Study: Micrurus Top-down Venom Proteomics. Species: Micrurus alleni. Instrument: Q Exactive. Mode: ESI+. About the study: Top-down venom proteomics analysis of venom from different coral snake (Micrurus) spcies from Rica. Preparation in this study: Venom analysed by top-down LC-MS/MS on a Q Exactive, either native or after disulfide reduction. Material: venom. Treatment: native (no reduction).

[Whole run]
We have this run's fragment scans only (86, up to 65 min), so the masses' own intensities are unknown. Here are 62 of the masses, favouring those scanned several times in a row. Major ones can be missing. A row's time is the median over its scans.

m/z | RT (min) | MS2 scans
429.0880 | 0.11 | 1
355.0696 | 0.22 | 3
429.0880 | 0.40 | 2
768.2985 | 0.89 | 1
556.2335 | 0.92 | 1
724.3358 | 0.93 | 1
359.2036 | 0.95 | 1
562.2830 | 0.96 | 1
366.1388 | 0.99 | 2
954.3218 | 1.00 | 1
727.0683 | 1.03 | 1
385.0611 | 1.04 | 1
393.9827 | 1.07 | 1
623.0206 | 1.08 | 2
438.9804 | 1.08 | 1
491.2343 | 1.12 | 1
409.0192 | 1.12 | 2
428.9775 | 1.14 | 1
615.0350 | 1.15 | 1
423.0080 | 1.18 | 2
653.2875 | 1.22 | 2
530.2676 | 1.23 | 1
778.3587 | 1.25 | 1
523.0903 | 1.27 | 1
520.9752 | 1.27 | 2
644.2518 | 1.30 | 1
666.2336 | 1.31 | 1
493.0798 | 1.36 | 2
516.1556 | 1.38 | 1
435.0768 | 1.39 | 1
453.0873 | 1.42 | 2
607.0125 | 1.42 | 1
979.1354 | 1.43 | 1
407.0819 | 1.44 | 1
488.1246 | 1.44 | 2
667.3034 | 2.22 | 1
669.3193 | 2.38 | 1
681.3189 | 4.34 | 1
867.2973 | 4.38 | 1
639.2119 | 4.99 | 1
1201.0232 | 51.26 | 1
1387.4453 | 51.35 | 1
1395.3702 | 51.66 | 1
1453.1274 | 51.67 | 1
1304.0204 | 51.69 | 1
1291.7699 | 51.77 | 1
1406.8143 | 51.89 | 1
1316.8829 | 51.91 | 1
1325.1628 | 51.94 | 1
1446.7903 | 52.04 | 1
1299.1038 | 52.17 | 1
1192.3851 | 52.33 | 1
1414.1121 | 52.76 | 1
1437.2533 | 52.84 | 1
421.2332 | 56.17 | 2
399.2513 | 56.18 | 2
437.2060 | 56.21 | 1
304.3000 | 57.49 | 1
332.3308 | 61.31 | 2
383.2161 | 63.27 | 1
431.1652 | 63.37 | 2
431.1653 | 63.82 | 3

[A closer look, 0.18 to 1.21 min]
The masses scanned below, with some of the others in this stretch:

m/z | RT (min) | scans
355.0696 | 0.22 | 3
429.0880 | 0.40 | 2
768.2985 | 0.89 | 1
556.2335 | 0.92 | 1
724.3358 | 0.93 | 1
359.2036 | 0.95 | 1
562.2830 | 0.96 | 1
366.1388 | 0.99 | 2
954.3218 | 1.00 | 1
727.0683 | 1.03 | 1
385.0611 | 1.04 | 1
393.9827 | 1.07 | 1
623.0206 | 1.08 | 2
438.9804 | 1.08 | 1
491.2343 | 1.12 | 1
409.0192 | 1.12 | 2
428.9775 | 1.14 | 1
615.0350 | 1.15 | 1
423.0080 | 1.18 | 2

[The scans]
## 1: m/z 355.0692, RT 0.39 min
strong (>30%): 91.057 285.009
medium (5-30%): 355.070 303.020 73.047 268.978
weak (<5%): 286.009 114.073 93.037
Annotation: Reads as siloxane background ion. Estimated probability 0.95.

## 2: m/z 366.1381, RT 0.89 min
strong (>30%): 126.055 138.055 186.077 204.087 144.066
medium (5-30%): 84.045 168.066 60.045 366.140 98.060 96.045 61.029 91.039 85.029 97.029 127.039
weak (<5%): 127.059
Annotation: The ion is C14H24NO10+. Estimated probability 1.00.
Peaks:
m/z 60.045 C2H6NO+
m/z 61.029 C2H5O2+
m/z 84.045 C4H6NO+
m/z 85.029 C4H5O2+
m/z 91.039 C3H7O3+
m/z 96.045 C5H6NO+
m/z 97.029 C5H5O2+
m/z 98.060 C5H8NO+
m/z 126.055 C6H8NO2+
m/z 127.039 C6H7O3+
m/z 144.066 C6H10NO3+
m/z 168.066 C8H10NO3+
m/z 186.077 C8H12NO4+
m/z 204.087 C8H14NO5+
m/z 366.140 C14H24NO10+ precursor

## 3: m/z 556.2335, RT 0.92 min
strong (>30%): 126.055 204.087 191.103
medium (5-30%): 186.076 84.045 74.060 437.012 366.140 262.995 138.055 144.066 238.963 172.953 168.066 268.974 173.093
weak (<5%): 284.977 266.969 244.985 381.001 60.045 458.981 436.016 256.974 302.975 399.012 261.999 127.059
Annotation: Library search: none. No confident formula. Small ions: 173.093 C7H13N2O3+, 168.066 C8H10NO3+, 144.066 C6H10NO3+, 126.055 C6H8NO2+, 84.045 C4H6NO+, 74.060 C3H8NO+.

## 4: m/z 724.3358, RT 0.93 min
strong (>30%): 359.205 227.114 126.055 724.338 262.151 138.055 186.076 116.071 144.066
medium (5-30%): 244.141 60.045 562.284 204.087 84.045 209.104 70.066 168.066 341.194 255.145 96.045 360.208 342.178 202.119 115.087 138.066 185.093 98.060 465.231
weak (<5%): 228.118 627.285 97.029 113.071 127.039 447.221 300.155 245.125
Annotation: C28H50N7O15+; most likely C28H49N7O15 as [M+H]+. No structure assigned. Estimated probability 0.94.
Peaks:
m/z 60.045 C2H6NO+
m/z 70.066 C4H8N+
m/z 84.045 C4H6NO+
m/z 96.045 C5H6NO+
m/z 97.029 C5H5O2+
m/z 98.060 C5H8NO+
m/z 115.087 C5H11N2O+
m/z 116.071 C5H10NO2+
m/z 126.055 C6H8NO2+
m/z 144.066 C6H10NO3+
m/z 168.066 C8H10NO3+
m/z 185.093 C8H13N2O3+
m/z 186.076 C8H12NO4+
m/z 202.119 C8H16N3O3+
m/z 204.087 C8H14NO5+
m/z 209.104 C9H13N4O2+
m/z 227.114 C9H15N4O3+
m/z 244.141 C9H18N5O3+
m/z 255.145 C11H19N4O3+
m/z 262.151 C9H20N5O4+
m/z 341.194 C14H25N6O4+
m/z 342.178 C14H24N5O5+
m/z 359.205 C14H27N6O5+
m/z 465.231 C17H33N6O9+
m/z 562.284 C22H40N7O10+
m/z 627.285 C23H43N6O14+
m/z 724.338 C28H50N7O15+ precursor

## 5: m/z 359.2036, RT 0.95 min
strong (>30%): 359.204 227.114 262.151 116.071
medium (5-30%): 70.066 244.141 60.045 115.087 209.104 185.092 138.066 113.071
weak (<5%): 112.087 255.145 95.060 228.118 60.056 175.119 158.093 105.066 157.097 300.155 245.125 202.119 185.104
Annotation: C14H27N6O5+; most likely C14H26N6O5 as [M+H]+. No structure assigned. Estimated probability 0.98. Likely class: Polypeptides.
Peaks:
m/z 60.045 C2H6NO+
m/z 70.066 C4H8N+
m/z 95.060 C5H7N2+
m/z 105.066 C3H9N2O2+
m/z 112.087 C5H10N3+
m/z 113.071 C5H9N2O+
m/z 115.087 C5H11N2O+
m/z 116.071 C5H10NO2+
m/z 157.097 C7H13N2O2+
m/z 158.093 C6H12N3O2+
m/z 175.119 C6H15N4O2+
m/z 185.092 C8H13N2O3+
m/z 209.104 C9H13N4O2+
m/z 227.114 C9H15N4O3+
m/z 244.141 C9H18N5O3+
m/z 255.145 C11H19N4O3+
m/z 262.151 C9H20N5O4+
m/z 359.204 C14H27N6O5+ precursor
Ranked candidates for C14H26N6O5 [M+H]+:
Ser-Arg-Pro, NC(N)=NCCCC(NC(=O)C(N)CO)C(=O)N1CCCC1C(=O)O 48%
other 52%

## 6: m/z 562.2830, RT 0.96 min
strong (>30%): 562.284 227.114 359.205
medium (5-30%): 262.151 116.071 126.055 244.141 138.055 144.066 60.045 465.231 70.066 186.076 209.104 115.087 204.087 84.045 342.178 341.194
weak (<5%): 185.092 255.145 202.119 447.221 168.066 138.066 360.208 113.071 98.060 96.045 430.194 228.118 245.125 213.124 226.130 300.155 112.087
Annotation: C22H40N7O10+; most likely C22H39N7O10 as [M+H]+. No structure assigned. Estimated probability 1.00.
Peaks:
m/z 60.045 C2H6NO+
m/z 70.066 C4H8N+
m/z 84.045 C4H6NO+
m/z 96.045 C5H6NO+
m/z 98.060 C5H8NO+
m/z 113.071 C5H9N2O+
m/z 115.087 C5H11N2O+
m/z 116.071 C5H10NO2+
m/z 126.055 C6H8NO2+
m/z 144.066 C6H10NO3+
m/z 168.066 C8H10NO3+
m/z 185.092 C8H13N2O3+
m/z 186.076 C8H12NO4+
m/z 202.119 C8H16N3O3+
m/z 204.087 C8H14NO5+
m/z 209.104 C9H13N4O2+
m/z 213.124 C10H17N2O3+
m/z 226.130 C9H16N5O2+
m/z 227.114 C9H15N4O3+
m/z 244.141 C9H18N5O3+
m/z 245.125 C9H17N4O4+
m/z 255.145 C11H19N4O3+
m/z 262.151 C9H20N5O4+
m/z 341.194 C14H25N6O4+
m/z 342.178 C14H24N5O5+
m/z 359.205 C14H27N6O5+
m/z 430.194 C17H28N5O8+
m/z 447.221 C17H31N6O8+
m/z 465.231 C17H33N6O9+
m/z 562.284 C22H40N7O10+ precursor
Ranked candidates for C22H39N7O10 [M+H]+:
CC(=O)NC1C(OCC(N)C(=O)NC(CCCNC(=N)N)C(=O)N2CCCC2C(=O)O)OC(CO)C(O)C1O (in silico) 18%
other 82%

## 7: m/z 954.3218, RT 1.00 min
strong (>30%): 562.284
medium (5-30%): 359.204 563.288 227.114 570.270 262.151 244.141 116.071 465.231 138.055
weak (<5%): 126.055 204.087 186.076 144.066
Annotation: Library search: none. No confident formula. Small ions: 116.071 C5H10NO2+.

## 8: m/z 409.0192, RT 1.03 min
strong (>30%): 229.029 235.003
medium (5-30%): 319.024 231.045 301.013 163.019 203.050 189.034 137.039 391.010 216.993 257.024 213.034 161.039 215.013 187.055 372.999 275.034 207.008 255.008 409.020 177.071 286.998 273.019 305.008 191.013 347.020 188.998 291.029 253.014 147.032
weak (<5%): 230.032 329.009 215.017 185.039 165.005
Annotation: Reads as metal adduct ion. Estimated probability 0.76.

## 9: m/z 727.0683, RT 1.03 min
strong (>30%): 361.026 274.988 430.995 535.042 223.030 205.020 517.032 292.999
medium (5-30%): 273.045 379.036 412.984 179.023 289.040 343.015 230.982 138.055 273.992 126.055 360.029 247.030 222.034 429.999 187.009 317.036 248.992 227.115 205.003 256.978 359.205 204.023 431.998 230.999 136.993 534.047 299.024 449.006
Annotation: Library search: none. No confident formula. Small ions: 126.055 C6H8NO2+.

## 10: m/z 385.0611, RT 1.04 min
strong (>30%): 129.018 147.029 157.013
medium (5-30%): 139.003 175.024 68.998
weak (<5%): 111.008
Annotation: The ion is C12H17O14+. Estimated probability 1.00. Likely class: Carboxylic acids and derivatives.
Peaks:
m/z 68.998 C3HO2+
m/z 129.018 C5H5O4+
m/z 147.029 C5H7O5+
m/z 157.013 C6H5O5+
m/z 175.024 C6H7O6+

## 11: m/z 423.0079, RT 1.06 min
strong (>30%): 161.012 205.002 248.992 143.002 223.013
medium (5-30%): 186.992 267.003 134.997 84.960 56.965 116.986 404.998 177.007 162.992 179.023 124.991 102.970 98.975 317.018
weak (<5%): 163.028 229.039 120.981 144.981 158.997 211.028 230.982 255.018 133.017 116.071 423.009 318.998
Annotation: Reads as metal adduct ion. Estimated probability 0.62.

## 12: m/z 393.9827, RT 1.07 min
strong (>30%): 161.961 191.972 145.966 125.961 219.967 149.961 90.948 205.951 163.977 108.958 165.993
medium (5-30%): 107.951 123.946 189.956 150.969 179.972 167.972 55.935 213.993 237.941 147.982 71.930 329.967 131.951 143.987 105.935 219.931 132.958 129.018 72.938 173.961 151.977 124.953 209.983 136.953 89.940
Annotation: Reads as inorganic or metal-containing ion. Estimated probability 0.80.

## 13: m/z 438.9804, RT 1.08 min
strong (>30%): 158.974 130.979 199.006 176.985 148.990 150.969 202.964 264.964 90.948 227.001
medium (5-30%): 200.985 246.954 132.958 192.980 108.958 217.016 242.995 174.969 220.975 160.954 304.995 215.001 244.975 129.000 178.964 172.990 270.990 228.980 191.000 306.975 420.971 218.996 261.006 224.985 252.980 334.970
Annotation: Reads as inorganic or metal-containing ion. Estimated probability 0.80.

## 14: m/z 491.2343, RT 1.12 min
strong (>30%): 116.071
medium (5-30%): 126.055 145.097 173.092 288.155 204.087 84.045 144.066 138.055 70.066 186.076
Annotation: C20H35N4O10+; most likely C20H34N4O10 as [M+H]+. No structure assigned. Estimated probability 1.00. Likely class: Carboxylic acids and derivatives.
Peaks:
m/z 70.066 C4H8N+
m/z 84.045 C4H6NO+
m/z 116.071 C5H10NO2+
m/z 126.055 C6H8NO2+
m/z 144.066 C6H10NO3+
m/z 145.097 C6H13N2O2+
m/z 173.092 C7H13N2O3+
m/z 186.076 C8H12NO4+
m/z 204.087 C8H14NO5+
m/z 288.155 C12H22N3O5+
Ranked candidates for C20H34N4O10 [M+H]+:
CC(=O)NC1C(OC(C)C(N)C(=O)NC(C)C(=O)N2CCCC2C(=O)O)OC(CO)C(O)C1O (in silico) 18%
other 82%

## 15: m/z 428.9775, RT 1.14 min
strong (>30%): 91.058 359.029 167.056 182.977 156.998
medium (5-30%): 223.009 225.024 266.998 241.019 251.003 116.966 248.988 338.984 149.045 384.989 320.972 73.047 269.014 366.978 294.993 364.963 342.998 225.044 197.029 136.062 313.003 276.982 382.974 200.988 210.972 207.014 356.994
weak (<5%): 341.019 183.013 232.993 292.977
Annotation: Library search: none. No confident formula. Precursor loses CO2 to 384.989, CH2O2 + H2O to 364.963. Small ions: 136.062 C5H6N5+.

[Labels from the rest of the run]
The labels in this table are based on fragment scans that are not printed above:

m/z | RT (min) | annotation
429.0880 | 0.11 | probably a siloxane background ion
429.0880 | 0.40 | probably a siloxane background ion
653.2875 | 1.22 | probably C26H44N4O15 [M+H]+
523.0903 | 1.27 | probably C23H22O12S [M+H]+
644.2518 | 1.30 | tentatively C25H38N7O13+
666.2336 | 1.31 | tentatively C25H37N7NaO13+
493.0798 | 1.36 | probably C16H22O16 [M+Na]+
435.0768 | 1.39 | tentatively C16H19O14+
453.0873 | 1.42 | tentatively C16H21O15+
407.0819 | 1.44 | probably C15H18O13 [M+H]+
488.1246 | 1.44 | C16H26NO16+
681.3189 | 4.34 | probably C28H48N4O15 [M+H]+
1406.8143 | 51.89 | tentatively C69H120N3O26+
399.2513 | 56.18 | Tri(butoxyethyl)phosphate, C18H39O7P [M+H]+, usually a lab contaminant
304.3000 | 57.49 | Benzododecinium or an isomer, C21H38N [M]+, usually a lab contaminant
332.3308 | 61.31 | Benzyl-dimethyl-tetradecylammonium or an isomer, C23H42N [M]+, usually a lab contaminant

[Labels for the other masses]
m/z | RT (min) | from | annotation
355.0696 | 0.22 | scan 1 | probably a siloxane background ion
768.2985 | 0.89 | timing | probably [M+2Na-H]+ of the molecule that gives 724.3358 (C28H49N7O15)
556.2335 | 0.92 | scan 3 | not assigned
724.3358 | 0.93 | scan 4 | probably C28H49N7O15 [M+H]+
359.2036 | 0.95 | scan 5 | probably C14H26N6O5 [M+H]+
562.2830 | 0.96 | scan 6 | probably C22H39N7O10 [M+H]+
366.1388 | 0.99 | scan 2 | C14H24NO10+
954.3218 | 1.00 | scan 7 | not assigned
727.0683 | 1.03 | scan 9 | not assigned
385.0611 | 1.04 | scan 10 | C12H17O14+
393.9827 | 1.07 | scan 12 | probably an inorganic or metal-containing ion
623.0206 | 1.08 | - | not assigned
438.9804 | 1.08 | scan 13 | probably an inorganic or metal-containing ion
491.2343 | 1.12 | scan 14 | probably C20H34N4O10 [M+H]+
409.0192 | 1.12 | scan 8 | probably a metal adduct ion
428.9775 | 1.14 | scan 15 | not assigned
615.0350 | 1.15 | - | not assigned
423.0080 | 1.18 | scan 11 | probably a metal adduct ion
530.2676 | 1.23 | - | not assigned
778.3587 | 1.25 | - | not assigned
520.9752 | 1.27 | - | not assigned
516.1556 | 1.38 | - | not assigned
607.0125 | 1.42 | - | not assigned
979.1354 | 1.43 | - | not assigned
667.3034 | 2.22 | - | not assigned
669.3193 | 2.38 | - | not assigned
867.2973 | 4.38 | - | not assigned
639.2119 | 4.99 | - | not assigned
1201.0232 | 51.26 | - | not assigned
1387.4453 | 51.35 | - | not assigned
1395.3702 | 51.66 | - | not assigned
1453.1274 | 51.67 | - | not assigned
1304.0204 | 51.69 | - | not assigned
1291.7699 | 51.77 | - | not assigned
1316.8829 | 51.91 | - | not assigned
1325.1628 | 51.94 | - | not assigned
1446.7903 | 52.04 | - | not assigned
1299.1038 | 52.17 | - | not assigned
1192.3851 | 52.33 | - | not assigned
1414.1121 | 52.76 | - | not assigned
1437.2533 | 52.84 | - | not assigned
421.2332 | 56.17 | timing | probably [M+Na]+ of the molecule that gives 399.2513 (Tri(butoxyethyl)phosphate), usually a lab contaminant
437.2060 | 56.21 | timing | probably [M+K]+ of the molecule that gives 399.2513 (Tri(butoxyethyl)phosphate), usually a lab contaminant
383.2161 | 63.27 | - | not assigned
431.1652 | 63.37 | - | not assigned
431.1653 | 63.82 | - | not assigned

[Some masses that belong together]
- At 0.93 min, 2 masses probably come from one molecule, C28H49N7O15: 724.3358 [M+H]+ and 768.2985 [M+2Na-H]+.
- At 56.18 min, 3 masses probably come from one molecule, Tri(butoxyethyl)phosphate (C18H39O7P), usually a lab contaminant: 399.2513 [M+H]+, 421.2332 [M+Na]+ and 437.2060 [M+K]+.